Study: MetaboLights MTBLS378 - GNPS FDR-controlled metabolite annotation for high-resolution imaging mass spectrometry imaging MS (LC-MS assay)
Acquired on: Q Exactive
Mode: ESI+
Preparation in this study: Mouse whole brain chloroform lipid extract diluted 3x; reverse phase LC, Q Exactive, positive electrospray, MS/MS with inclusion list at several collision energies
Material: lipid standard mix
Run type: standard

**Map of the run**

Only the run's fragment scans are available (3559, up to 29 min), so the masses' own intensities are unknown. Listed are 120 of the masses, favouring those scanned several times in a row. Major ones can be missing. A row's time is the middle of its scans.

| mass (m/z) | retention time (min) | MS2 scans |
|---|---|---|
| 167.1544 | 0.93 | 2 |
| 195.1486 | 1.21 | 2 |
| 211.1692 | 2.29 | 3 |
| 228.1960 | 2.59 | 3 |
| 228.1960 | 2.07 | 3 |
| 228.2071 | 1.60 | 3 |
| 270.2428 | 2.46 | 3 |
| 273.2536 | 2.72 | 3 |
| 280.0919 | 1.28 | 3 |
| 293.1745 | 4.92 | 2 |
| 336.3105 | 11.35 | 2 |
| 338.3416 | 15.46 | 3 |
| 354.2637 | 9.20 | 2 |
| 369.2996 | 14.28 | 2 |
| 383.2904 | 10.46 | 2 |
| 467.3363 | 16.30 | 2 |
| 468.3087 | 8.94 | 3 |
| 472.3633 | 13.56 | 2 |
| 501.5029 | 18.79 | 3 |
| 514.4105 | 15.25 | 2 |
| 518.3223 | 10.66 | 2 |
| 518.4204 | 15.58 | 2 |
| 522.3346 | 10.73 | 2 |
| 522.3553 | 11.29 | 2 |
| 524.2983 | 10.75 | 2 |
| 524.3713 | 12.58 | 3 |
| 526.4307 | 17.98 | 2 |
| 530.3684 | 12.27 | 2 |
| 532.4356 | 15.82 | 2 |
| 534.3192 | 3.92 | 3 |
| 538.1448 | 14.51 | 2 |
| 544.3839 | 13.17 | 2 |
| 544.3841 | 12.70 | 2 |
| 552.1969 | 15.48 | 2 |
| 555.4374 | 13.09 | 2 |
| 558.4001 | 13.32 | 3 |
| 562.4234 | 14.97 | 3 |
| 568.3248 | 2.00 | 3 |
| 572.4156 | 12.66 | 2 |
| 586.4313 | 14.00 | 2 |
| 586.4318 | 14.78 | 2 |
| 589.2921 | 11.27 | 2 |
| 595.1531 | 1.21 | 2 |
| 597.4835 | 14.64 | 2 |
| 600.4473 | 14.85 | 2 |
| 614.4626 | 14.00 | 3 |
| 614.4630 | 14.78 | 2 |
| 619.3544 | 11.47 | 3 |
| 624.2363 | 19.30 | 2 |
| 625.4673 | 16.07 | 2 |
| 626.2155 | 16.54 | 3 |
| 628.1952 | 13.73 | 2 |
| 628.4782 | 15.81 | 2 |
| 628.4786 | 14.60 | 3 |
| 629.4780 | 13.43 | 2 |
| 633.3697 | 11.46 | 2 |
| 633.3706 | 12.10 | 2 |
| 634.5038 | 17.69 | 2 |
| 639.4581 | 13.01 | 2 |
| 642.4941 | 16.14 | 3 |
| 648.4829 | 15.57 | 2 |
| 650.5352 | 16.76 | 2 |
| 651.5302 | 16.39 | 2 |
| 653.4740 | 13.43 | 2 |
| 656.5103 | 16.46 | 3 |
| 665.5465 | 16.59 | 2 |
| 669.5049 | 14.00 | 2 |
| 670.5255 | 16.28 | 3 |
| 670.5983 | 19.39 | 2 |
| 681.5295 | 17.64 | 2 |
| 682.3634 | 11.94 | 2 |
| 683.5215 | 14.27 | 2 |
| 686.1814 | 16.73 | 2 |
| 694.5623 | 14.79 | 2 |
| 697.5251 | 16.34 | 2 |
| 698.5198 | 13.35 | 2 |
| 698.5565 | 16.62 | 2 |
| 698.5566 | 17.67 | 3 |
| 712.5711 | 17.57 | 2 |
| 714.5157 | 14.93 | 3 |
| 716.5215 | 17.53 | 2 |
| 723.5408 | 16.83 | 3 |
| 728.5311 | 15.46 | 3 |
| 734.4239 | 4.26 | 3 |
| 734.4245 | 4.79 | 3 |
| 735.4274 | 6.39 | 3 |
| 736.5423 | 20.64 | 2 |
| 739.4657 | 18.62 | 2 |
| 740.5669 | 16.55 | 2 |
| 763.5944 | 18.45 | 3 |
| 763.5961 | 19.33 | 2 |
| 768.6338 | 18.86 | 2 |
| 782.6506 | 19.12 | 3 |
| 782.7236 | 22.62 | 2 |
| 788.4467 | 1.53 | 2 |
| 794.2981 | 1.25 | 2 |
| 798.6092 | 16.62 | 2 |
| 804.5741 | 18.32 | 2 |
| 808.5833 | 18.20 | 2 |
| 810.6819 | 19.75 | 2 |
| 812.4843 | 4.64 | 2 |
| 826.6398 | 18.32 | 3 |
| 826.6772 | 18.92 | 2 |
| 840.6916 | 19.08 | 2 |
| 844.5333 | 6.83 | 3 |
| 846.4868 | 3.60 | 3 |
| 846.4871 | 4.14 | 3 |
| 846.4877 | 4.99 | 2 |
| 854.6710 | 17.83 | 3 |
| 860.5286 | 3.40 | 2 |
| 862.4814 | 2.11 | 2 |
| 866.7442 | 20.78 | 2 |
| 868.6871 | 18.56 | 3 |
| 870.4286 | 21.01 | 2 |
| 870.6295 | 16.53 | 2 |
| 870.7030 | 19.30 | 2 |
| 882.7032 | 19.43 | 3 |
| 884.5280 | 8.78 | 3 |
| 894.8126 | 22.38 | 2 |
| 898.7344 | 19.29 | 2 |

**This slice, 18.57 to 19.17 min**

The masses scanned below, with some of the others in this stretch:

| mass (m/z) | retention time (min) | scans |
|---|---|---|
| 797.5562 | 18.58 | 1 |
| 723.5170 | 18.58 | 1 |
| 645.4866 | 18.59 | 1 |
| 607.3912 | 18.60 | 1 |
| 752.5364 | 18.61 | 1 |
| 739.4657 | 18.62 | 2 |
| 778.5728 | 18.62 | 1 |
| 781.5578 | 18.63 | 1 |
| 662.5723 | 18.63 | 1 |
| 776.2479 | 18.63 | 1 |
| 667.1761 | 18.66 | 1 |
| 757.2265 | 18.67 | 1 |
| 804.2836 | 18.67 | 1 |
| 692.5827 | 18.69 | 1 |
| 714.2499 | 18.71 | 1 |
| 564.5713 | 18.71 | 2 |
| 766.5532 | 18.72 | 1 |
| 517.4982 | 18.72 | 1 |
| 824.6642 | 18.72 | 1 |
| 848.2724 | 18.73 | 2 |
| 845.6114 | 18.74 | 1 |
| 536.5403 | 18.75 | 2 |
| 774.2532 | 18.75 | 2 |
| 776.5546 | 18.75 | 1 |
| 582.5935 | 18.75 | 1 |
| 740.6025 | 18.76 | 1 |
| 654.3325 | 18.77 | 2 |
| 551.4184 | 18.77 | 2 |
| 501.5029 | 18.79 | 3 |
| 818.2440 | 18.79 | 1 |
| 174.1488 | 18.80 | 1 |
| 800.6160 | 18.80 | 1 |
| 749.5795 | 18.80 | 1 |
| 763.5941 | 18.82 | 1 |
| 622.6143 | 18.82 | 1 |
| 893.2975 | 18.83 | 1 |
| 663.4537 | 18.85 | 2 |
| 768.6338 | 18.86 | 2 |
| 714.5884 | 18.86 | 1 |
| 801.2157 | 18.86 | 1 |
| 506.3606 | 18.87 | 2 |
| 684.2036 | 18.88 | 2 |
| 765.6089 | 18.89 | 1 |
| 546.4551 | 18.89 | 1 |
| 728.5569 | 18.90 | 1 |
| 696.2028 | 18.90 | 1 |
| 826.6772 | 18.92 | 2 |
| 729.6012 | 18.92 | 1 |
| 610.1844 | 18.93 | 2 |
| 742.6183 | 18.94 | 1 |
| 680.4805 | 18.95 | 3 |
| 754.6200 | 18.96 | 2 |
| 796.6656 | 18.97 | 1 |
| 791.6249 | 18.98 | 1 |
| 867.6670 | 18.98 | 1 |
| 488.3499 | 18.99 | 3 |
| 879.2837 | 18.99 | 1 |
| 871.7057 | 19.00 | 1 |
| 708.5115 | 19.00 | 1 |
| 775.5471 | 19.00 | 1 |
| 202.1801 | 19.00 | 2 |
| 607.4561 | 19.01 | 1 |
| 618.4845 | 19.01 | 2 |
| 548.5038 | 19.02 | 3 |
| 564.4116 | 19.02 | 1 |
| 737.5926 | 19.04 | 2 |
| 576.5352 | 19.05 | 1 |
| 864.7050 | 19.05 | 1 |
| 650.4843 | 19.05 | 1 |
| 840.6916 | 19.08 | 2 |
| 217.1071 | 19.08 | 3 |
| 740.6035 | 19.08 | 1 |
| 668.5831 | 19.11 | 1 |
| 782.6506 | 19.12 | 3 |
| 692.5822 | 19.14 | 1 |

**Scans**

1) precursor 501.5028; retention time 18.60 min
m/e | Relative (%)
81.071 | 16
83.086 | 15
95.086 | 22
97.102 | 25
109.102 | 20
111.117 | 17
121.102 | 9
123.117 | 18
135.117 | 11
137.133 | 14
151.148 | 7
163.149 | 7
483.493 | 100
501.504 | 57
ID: Ion formula C35H65O+; adduct and structure open. Estimated probability 0.97.
Peaks:
81.071 C6H9+
83.086 C6H11+
95.086 C7H11+
97.102 C7H13+
109.102 C8H13+
111.117 C8H15+
121.102 C9H13+
123.117 C9H15+
135.117 C10H15+
137.133 C10H17+
151.148 C11H19+
163.149 C12H19+
483.493 C35H63+ loss of H2O
501.504 C35H65O+ (precursor)

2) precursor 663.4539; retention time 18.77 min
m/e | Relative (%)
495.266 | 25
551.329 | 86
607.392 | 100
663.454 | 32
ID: [M+H]+ of C42H63O4P, probably Tris(2,4-di-tert-butylphenyl)phosphate, CC(C)(C)c1ccc(OP(=O)(Oc2ccc(C(C)(C)C)cc2C(C)(C)C)Oc2ccc(C(C)(C)C)cc2C(C)(C)C)c(C(C)(C)C)c1. Estimated probability 0.78. Likely class: Organic phosphoric acids and derivatives.
Peaks:
495.266 C30H40O4P+ loss of C12H24
551.329 C34H48O4P+ loss of C8H16
607.392 C38H56O4P+ loss of C4H8
663.454 C42H64O4P+ (precursor)
Chance of each structure for C42H63O4P [M+H]+:
Tris(2,4-di-tert-butylphenyl)phosphate, CC(C)(C)c1ccc(OP(=O)(Oc2ccc(C(C)(C)C)cc2C(C)(C)C)Oc2ccc(C(C)(C)C)cc2C(C)(C)C)c(C(C)(C)C)c1: 78%
something else: 22%

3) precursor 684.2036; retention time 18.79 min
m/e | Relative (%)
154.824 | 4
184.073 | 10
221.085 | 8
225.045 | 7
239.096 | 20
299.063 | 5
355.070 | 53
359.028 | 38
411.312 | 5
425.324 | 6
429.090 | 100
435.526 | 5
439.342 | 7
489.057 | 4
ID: Likely siloxane background ion. Estimated probability 0.95.

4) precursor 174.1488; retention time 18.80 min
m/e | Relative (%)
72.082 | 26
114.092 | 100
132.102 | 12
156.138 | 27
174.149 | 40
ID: Likely formula C9H19NO2 ([M+H]+, ion C9H20NO2+). Estimated probability 0.97.
Peaks:
72.082 C4H10N+ loss of C5H10O2
114.092 C6H12NO+ loss of C3H8O
132.102 C6H14NO2+ loss of C3H6
156.138 C9H18NO+ loss of H2O
174.149 C9H20NO2+ (precursor)
Chance of each structure for C9H19NO2 [M+H]+:
CC(=O)CC(C)NC(C)(C)CO (in silico): 14%
something else: 86%

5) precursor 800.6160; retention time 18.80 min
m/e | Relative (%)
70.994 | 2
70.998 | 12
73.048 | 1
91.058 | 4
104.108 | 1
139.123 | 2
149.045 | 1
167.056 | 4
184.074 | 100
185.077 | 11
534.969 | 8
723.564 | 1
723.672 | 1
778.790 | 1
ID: Ion formula C45H87NO8P+; adduct and structure open. Estimated probability 1.00. Likely class: Glycerophospholipids.

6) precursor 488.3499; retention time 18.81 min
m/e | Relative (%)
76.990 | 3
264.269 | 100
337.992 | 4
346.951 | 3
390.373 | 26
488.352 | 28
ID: Likely the lipid CerP 26:1;O2 (C26H52NO6P, [M+H-H2O]+). Estimated probability 0.81.
Peaks:
264.269 C18H34N+
390.373 C26H48NO+ loss of H3PO4
488.352 C26H51NO5P+ (precursor)

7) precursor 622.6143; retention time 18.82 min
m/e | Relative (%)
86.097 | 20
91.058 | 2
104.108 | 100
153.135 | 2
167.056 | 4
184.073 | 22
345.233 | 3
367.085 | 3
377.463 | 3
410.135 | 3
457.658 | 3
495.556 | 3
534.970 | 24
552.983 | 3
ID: Low-mass fragments fit 104.108 C5H14NO+, 86.097 C5H12N+. Ranked ion formulas (unconfirmed): C40H80NO3+ 0.42. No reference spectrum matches.

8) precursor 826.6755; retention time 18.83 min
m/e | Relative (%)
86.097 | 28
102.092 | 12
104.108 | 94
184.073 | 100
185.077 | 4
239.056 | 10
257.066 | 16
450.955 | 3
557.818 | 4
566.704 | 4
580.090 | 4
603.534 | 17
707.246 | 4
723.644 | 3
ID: Low-mass fragments fit 104.108 C5H14NO+, 102.092 C5H12NO+, 86.097 C5H12N+. Formula: undetermined. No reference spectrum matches.

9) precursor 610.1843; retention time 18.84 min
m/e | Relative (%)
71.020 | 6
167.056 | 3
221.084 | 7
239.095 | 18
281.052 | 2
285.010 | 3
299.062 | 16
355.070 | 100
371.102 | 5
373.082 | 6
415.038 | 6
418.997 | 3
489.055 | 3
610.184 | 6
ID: Likely siloxane background ion. Estimated probability 0.95.

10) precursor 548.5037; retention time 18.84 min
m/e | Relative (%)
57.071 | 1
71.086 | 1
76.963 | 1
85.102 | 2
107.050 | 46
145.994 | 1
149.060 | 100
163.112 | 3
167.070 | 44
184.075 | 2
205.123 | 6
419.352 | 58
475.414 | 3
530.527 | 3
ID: [M+NH4]+ of C35H62O3; probably Irganox 1076, CCCCCCCCCCCCCCCCCCOC(=O)CCc1cc(C(C)(C)C)c(O)c(C(C)(C)C)c1 or a near isomer. Estimated probability 0.73. Likely class: Fatty Acyls.
Peaks:
107.050 C7H7O+
149.060 C9H9O2+
167.070 C9H11O3+
205.123 C13H17O2+
419.352 C27H47O3+ loss of C8H19N

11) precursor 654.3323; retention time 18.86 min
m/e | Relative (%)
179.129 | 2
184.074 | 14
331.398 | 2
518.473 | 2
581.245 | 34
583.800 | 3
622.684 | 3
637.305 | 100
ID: [M+NH4]+ of C33H50O8P2; best candidate, uncertain: CC(C)(C)c1ccc(OP2(=O)OCC3(CO2)COP(=O)(Oc2ccc(C(C)(C)C)cc2C(C)(C)C)OC3)c(C(C)(C)C)c1. This scan alone may not settle the call. Estimated probability 0.57.
Peaks:
581.245 C29H43O8P2+ loss of C4H11N
637.305 C33H51O8P2+ loss of NH3
Chance of each structure for C33H50O8P2 [M+NH4]+:
CC(C)(C)c1ccc(OP2(=O)OCC3(CO2)COP(=O)(Oc2ccc(C(C)(C)C)cc2C(C)(C)C)OC3)c(C(C)(C)C)c1: 57%
something else: 43%

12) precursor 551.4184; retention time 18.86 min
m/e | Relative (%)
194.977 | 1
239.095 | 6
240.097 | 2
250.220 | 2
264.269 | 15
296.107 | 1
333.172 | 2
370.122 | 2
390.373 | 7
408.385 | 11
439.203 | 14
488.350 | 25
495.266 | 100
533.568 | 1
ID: Ion formula probably C28H60N2O6P+. Some main peaks are unassigned, so the spectrum may be mixed.

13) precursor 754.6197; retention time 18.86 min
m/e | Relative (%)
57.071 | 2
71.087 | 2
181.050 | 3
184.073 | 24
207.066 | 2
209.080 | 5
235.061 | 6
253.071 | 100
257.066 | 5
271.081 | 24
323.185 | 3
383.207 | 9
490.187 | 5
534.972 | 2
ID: Ion formula probably C44H84NO8+. Estimated probability 0.69.
Peaks:
209.080 C11H13O4+
235.061 C12H11O5+
253.071 C12H13O6+
257.066 C11H13O7+
271.081 C12H15O7+
383.207 C20H31O7+

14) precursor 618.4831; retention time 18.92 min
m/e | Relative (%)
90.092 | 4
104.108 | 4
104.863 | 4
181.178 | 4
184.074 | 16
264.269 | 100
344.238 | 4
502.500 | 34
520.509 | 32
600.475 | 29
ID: Likely the lipid CerP 34:1;O2 (C34H68NO6P, [M+H]+). Estimated probability 0.78.
Peaks:
104.108 C5H14NO+
264.269 C18H34N+
520.509 C34H66NO2+ loss of H3PO4
600.475 C34H67NO5P+ loss of H2O

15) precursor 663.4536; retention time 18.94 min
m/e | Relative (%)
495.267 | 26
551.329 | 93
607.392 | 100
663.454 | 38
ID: [M+H]+ of C42H63O4P, probably Tris(2,4-di-tert-butylphenyl)phosphate, CC(C)(C)c1ccc(OP(=O)(Oc2ccc(C(C)(C)C)cc2C(C)(C)C)Oc2ccc(C(C)(C)C)cc2C(C)(C)C)c(C(C)(C)C)c1. Estimated probability 0.78. Likely class: Organic phosphoric acids and derivatives.
Peaks:
495.267 C30H40O4P+ loss of C12H24
551.329 C34H48O4P+ loss of C8H16
607.392 C38H56O4P+ loss of C4H8
663.454 C42H64O4P+ (precursor)
Chance of each structure for C42H63O4P [M+H]+:
Tris(2,4-di-tert-butylphenyl)phosphate, CC(C)(C)c1ccc(OP(=O)(Oc2ccc(C(C)(C)C)cc2C(C)(C)C)Oc2ccc(C(C)(C)C)cc2C(C)(C)C)c(C(C)(C)C)c1: 78%
something else: 22%

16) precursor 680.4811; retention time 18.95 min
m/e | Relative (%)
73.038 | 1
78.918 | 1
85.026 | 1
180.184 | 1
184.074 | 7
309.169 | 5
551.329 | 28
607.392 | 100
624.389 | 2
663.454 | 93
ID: [M+NH4]+ of C42H63O4P; best candidate, uncertain: Tris(2,4-di-tert-butylphenyl)phosphate, CC(C)(C)c1ccc(OP(=O)(Oc2ccc(C(C)(C)C)cc2C(C)(C)C)Oc2ccc(C(C)(C)C)cc2C(C)(C)C)c(C(C)(C)C)c1. This scan alone may not settle the call. Estimated probability 0.67.
Peaks:
551.329 C34H48O4P+ loss of C8H19N
607.392 C38H56O4P+ loss of C4H11N
663.454 C42H64O4P+ loss of NH3
Chance of each structure for C42H63O4P [M+NH4]+:
Tris(2,4-di-tert-butylphenyl)phosphate, CC(C)(C)c1ccc(OP(=O)(Oc2ccc(C(C)(C)C)cc2C(C)(C)C)Oc2ccc(C(C)(C)C)cc2C(C)(C)C)c(C(C)(C)C)c1: 67%
something else: 33%

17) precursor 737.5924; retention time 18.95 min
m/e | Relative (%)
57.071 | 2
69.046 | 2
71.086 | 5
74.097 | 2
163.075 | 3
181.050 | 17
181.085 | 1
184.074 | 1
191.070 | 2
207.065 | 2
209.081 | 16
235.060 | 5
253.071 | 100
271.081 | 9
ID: Ion formula probably C44H81O8+. Estimated probability 0.59.
Peaks:
71.086 C5H11+
181.050 C9H9O4+
209.081 C11H13O4+
235.060 C12H11O5+
253.071 C12H13O6+
271.081 C12H15O7+

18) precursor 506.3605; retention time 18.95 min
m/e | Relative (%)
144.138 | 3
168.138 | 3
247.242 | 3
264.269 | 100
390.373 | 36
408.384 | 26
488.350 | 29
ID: Likely the lipid CerP 26:1;O2 (C26H52NO6P, [M+H]+). Estimated probability 0.80.
Peaks:
264.269 C18H34N+
408.384 C26H50NO2+ loss of H3PO4
488.350 C26H51NO5P+ loss of H2O

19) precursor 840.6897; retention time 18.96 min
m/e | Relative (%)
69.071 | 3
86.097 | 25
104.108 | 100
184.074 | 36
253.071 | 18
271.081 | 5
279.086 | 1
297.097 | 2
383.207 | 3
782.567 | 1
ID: Low-mass fragments fit 104.108 C5H14NO+, 86.097 C5H12N+. Formula: undetermined. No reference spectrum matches.

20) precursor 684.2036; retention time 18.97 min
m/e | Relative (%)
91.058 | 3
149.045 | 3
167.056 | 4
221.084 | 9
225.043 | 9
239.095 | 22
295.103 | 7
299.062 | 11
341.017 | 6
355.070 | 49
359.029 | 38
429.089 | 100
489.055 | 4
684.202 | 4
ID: Likely siloxane background ion. Estimated probability 0.95.

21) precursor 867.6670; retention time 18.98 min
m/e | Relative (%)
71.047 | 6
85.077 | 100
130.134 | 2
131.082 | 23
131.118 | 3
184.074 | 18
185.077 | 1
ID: Low-mass fragments fit 131.082 C5H11N2O2+, 85.077 C4H9N2+. Formula: undetermined. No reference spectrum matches.

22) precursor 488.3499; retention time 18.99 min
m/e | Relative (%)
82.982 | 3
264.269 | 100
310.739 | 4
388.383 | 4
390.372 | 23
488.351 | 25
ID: Likely the lipid CerP 26:1;O2 (C26H52NO6P, [M+H-H2O]+). Estimated probability 0.81.
Peaks:
264.269 C18H34N+
488.351 C26H51NO5P+ (precursor)

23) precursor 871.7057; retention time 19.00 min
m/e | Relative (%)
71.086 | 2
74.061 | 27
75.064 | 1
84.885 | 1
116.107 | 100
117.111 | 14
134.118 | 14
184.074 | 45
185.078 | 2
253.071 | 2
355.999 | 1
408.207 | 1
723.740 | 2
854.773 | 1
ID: Low-mass fragments fit 134.118 C6H16NO2+, 116.107 C6H14NO+, 74.061 C3H8NO+. Formula: undetermined. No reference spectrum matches.

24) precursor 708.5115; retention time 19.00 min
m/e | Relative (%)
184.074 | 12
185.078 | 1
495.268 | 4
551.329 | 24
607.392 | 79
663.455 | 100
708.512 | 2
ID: Mass differences fit C2H7N to 663.455. Ranked ion formulas (unconfirmed): C44H71NO4P+ 0.14. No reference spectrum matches.

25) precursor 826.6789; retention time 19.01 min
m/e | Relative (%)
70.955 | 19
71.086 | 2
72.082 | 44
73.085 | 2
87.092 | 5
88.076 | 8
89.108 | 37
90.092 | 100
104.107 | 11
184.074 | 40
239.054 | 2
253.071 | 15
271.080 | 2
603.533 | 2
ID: Low-mass fragments fit 104.107 C5H14NO+, 90.092 C4H12NO+, 89.108 C4H13N2+, 88.076 C4H10NO+. Formula: undetermined. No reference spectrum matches.

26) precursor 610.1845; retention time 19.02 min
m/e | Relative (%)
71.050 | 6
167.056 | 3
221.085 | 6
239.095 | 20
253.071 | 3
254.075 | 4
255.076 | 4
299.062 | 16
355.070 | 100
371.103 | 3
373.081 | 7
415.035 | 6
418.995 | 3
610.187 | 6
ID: Likely siloxane background ion. Estimated probability 0.95.

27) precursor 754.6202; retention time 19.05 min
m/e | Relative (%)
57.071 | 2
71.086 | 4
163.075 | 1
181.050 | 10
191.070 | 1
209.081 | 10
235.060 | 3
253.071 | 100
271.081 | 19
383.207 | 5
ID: Ion formula probably C44H84NO8+. Estimated probability 0.69.
Peaks:
181.050 C9H9O4+
209.081 C11H13O4+
253.071 C12H13O6+
271.081 C12H15O7+
383.207 C20H31O7+

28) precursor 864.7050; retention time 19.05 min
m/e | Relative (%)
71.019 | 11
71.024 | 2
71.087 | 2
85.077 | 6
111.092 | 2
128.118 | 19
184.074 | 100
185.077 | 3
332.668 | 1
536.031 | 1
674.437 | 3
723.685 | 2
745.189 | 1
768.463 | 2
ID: Low-mass fragments fit 128.118 C6H14N3+, 85.077 C4H9N2+. Formula: undetermined. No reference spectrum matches.

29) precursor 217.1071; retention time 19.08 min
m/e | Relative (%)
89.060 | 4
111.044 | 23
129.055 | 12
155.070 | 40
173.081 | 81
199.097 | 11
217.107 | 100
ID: Ion formula C10H17O5+; adduct and structure open. This scan alone may not settle the call. Estimated probability 0.97.
Peaks:
89.060 C4H9O2+ loss of C6H8O3
111.044 C6H7O2+ loss of C4H10O3
129.055 C6H9O3+ loss of C4H8O2
155.070 C8H11O3+ loss of C2H6O2
173.081 C8H13O4+ loss of C2H4O
199.097 C10H15O4+ loss of H2O
217.107 C10H17O5+ (precursor)

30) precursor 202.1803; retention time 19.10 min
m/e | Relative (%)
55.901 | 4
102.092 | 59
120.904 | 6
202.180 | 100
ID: Likely formula C11H23NO2 ([M+H]+, ion C11H24NO2+). Estimated probability 0.89.
Peaks:
102.092 C5H12NO+ loss of C6H12O
202.180 C11H24NO2+ (precursor)
Chance of each structure for C11H23NO2 [M+H]+:
4-Hydroxy-1-(2-hydroxyethyl)-2,2,6,6-tetramethylpiperidine, CC1(C)CC(O)CC(C)(C)N1CCO: 21%
something else: 79%

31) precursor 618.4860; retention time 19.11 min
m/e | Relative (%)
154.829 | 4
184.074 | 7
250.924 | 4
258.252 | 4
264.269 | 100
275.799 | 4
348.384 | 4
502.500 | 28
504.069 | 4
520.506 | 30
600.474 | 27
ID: Likely the lipid CerP 34:1;O2 (C34H68NO6P, [M+H]+). This scan alone may not settle the call. Estimated probability 0.74.
Peaks:
264.269 C18H34N+
600.474 C34H67NO5P+ loss of H2O

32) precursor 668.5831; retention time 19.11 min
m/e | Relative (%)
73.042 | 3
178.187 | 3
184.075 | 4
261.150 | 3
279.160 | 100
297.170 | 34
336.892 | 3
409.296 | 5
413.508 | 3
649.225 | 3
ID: Ranked ion formulas (unconfirmed): C40H78NO6+ 0.72. If C40H78NO6+: peaks explained: 297.170 C16H25O5+, 279.160 C16H23O4+. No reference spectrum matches.

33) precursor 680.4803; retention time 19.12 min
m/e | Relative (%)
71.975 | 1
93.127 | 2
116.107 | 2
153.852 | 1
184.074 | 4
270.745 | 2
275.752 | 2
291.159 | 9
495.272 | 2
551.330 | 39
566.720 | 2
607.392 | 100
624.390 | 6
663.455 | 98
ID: [M+NH4]+ of C42H63O4P; best candidate, uncertain: Tris(2,4-di-tert-butylphenyl)phosphate, CC(C)(C)c1ccc(OP(=O)(Oc2ccc(C(C)(C)C)cc2C(C)(C)C)Oc2ccc(C(C)(C)C)cc2C(C)(C)C)c(C(C)(C)C)c1. Estimated probability 0.67. Likely class: Organic phosphoric acids and derivatives. This scan alone may not settle the call.
Peaks:
551.330 C34H48O4P+ loss of C8H19N
607.392 C38H56O4P+ loss of C4H11N
663.455 C42H64O4P+ loss of NH3
Chance of each structure for C42H63O4P [M+NH4]+:
Tris(2,4-di-tert-butylphenyl)phosphate, CC(C)(C)c1ccc(OP(=O)(Oc2ccc(C(C)(C)C)cc2C(C)(C)C)Oc2ccc(C(C)(C)C)cc2C(C)(C)C)c(C(C)(C)C)c1: 67%
tris(3,5-ditert-butylphenyl) phosphate, CC(C)(C)c1cc(OP(=O)(Oc2cc(C(C)(C)C)cc(C(C)(C)C)c2)Oc2cc(C(C)(C)C)cc(C(C)(C)C)c2)cc(C(C)(C)C)c1: 3%
something else: 30%

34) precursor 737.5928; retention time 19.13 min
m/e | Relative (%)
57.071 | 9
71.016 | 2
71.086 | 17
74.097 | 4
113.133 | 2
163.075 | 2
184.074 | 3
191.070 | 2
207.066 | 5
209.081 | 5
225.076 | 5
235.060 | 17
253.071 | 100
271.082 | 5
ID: Ion formula probably C44H81O8+. Estimated probability 0.59.
Peaks:
57.071 C4H9+
71.086 C5H11+
207.066 C11H11O4+
209.081 C11H13O4+
225.076 C11H13O5+
235.060 C12H11O5+
253.071 C12H13O6+
271.082 C12H15O7+

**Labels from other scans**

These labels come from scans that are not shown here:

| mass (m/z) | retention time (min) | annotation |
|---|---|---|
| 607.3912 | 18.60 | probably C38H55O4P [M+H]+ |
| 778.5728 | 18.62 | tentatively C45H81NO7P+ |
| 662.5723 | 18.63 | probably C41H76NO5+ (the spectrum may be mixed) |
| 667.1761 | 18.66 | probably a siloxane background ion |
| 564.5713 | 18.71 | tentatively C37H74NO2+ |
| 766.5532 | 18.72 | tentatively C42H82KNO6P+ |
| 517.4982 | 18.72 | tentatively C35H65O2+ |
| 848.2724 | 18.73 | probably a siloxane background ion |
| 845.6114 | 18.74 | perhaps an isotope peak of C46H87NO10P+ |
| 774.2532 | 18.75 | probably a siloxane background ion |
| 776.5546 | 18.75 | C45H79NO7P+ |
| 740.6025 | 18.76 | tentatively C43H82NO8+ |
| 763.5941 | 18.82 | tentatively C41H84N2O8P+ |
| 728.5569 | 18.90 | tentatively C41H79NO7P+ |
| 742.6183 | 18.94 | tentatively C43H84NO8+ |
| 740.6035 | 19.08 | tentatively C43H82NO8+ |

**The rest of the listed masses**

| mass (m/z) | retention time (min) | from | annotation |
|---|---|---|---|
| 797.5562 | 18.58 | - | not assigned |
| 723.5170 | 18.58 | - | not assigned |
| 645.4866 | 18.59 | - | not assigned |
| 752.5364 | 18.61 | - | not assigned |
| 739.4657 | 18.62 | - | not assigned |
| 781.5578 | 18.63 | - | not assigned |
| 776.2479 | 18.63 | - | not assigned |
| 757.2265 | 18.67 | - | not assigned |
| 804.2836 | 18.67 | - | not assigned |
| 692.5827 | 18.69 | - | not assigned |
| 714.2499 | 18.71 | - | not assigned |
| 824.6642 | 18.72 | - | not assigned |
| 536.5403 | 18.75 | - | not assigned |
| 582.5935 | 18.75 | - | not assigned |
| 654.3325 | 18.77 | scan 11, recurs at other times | tentatively CC(C)(C)c1ccc(OP2(=O)OCC3(CO2)COP(=O)(Oc2ccc(C(C)(C)C)cc2C(C)(C)C)OC3)c(C(C)(C)C)c1, C33H50O8P2 [M+NH4]+, usually a lab contaminant (perhaps background, or a peak's tail) |
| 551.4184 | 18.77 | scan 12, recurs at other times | tentatively C28H60N2O6P+ (the spectrum may be mixed) (perhaps background, or a peak's tail) |
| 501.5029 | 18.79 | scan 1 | C35H65O+ |
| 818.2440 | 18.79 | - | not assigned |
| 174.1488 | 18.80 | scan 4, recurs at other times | probably C9H19NO2 [M+H]+ (perhaps background, or a peak's tail) |
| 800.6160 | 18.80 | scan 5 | C45H87NO8P+ |
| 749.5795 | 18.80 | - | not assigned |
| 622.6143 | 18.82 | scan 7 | not assigned |
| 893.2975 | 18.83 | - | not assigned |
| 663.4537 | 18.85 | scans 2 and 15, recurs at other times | likely Tris(2,4-di-tert-butylphenyl)phosphate, C42H63O4P [M+H]+, usually a lab contaminant (perhaps background, or a peak's tail) |
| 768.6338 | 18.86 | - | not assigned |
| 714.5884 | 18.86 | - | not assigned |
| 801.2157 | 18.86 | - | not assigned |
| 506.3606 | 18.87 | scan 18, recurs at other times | likely CerP 26:1;O2, C26H52NO6P [M+H]+, often an added standard (perhaps background, or a peak's tail) |
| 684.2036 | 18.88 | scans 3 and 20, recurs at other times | probably a siloxane background ion (perhaps background, or a peak's tail) |
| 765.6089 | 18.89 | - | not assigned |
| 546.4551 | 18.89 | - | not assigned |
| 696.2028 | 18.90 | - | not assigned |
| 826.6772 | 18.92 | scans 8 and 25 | not assigned |
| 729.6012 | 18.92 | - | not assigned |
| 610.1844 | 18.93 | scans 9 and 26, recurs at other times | probably a siloxane background ion (perhaps background, or a peak's tail) |
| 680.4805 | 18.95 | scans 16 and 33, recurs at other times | tentatively Tris(2,4-di-tert-butylphenyl)phosphate, C42H63O4P [M+NH4]+, usually a lab contaminant (perhaps background, or a peak's tail) |
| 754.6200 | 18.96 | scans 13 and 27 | tentatively C44H84NO8+ |
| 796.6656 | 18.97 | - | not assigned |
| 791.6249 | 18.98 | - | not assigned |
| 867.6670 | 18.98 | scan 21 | not assigned |
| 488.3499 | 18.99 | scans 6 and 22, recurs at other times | likely CerP 26:1;O2, C26H52NO6P [M+H-H2O]+, often an added standard (perhaps background, or a peak's tail) |
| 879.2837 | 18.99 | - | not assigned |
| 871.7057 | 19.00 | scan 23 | not assigned |
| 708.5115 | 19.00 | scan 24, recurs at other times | not assigned (perhaps background, or a peak's tail) |
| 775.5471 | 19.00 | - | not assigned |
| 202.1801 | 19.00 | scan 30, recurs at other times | probably C11H23NO2 [M+H]+ (perhaps background, or a peak's tail) |
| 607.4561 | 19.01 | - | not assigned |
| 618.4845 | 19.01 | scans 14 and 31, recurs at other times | likely CerP 34:1;O2, C34H68NO6P [M+H]+ (perhaps background, or a peak's tail) |
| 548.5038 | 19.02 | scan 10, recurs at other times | likely Irganox 1076 or an isomer, C35H62O3 [M+NH4]+, usually a lab contaminant (perhaps background, or a peak's tail) |
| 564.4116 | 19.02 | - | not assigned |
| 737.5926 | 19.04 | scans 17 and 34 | tentatively C44H81O8+ |
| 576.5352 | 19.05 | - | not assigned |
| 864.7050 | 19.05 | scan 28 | not assigned |
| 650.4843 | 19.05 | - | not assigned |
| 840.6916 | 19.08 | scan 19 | not assigned |
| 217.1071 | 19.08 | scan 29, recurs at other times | probably C10H17O5+ (perhaps background, or a peak's tail) |
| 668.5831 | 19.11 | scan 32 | not assigned |
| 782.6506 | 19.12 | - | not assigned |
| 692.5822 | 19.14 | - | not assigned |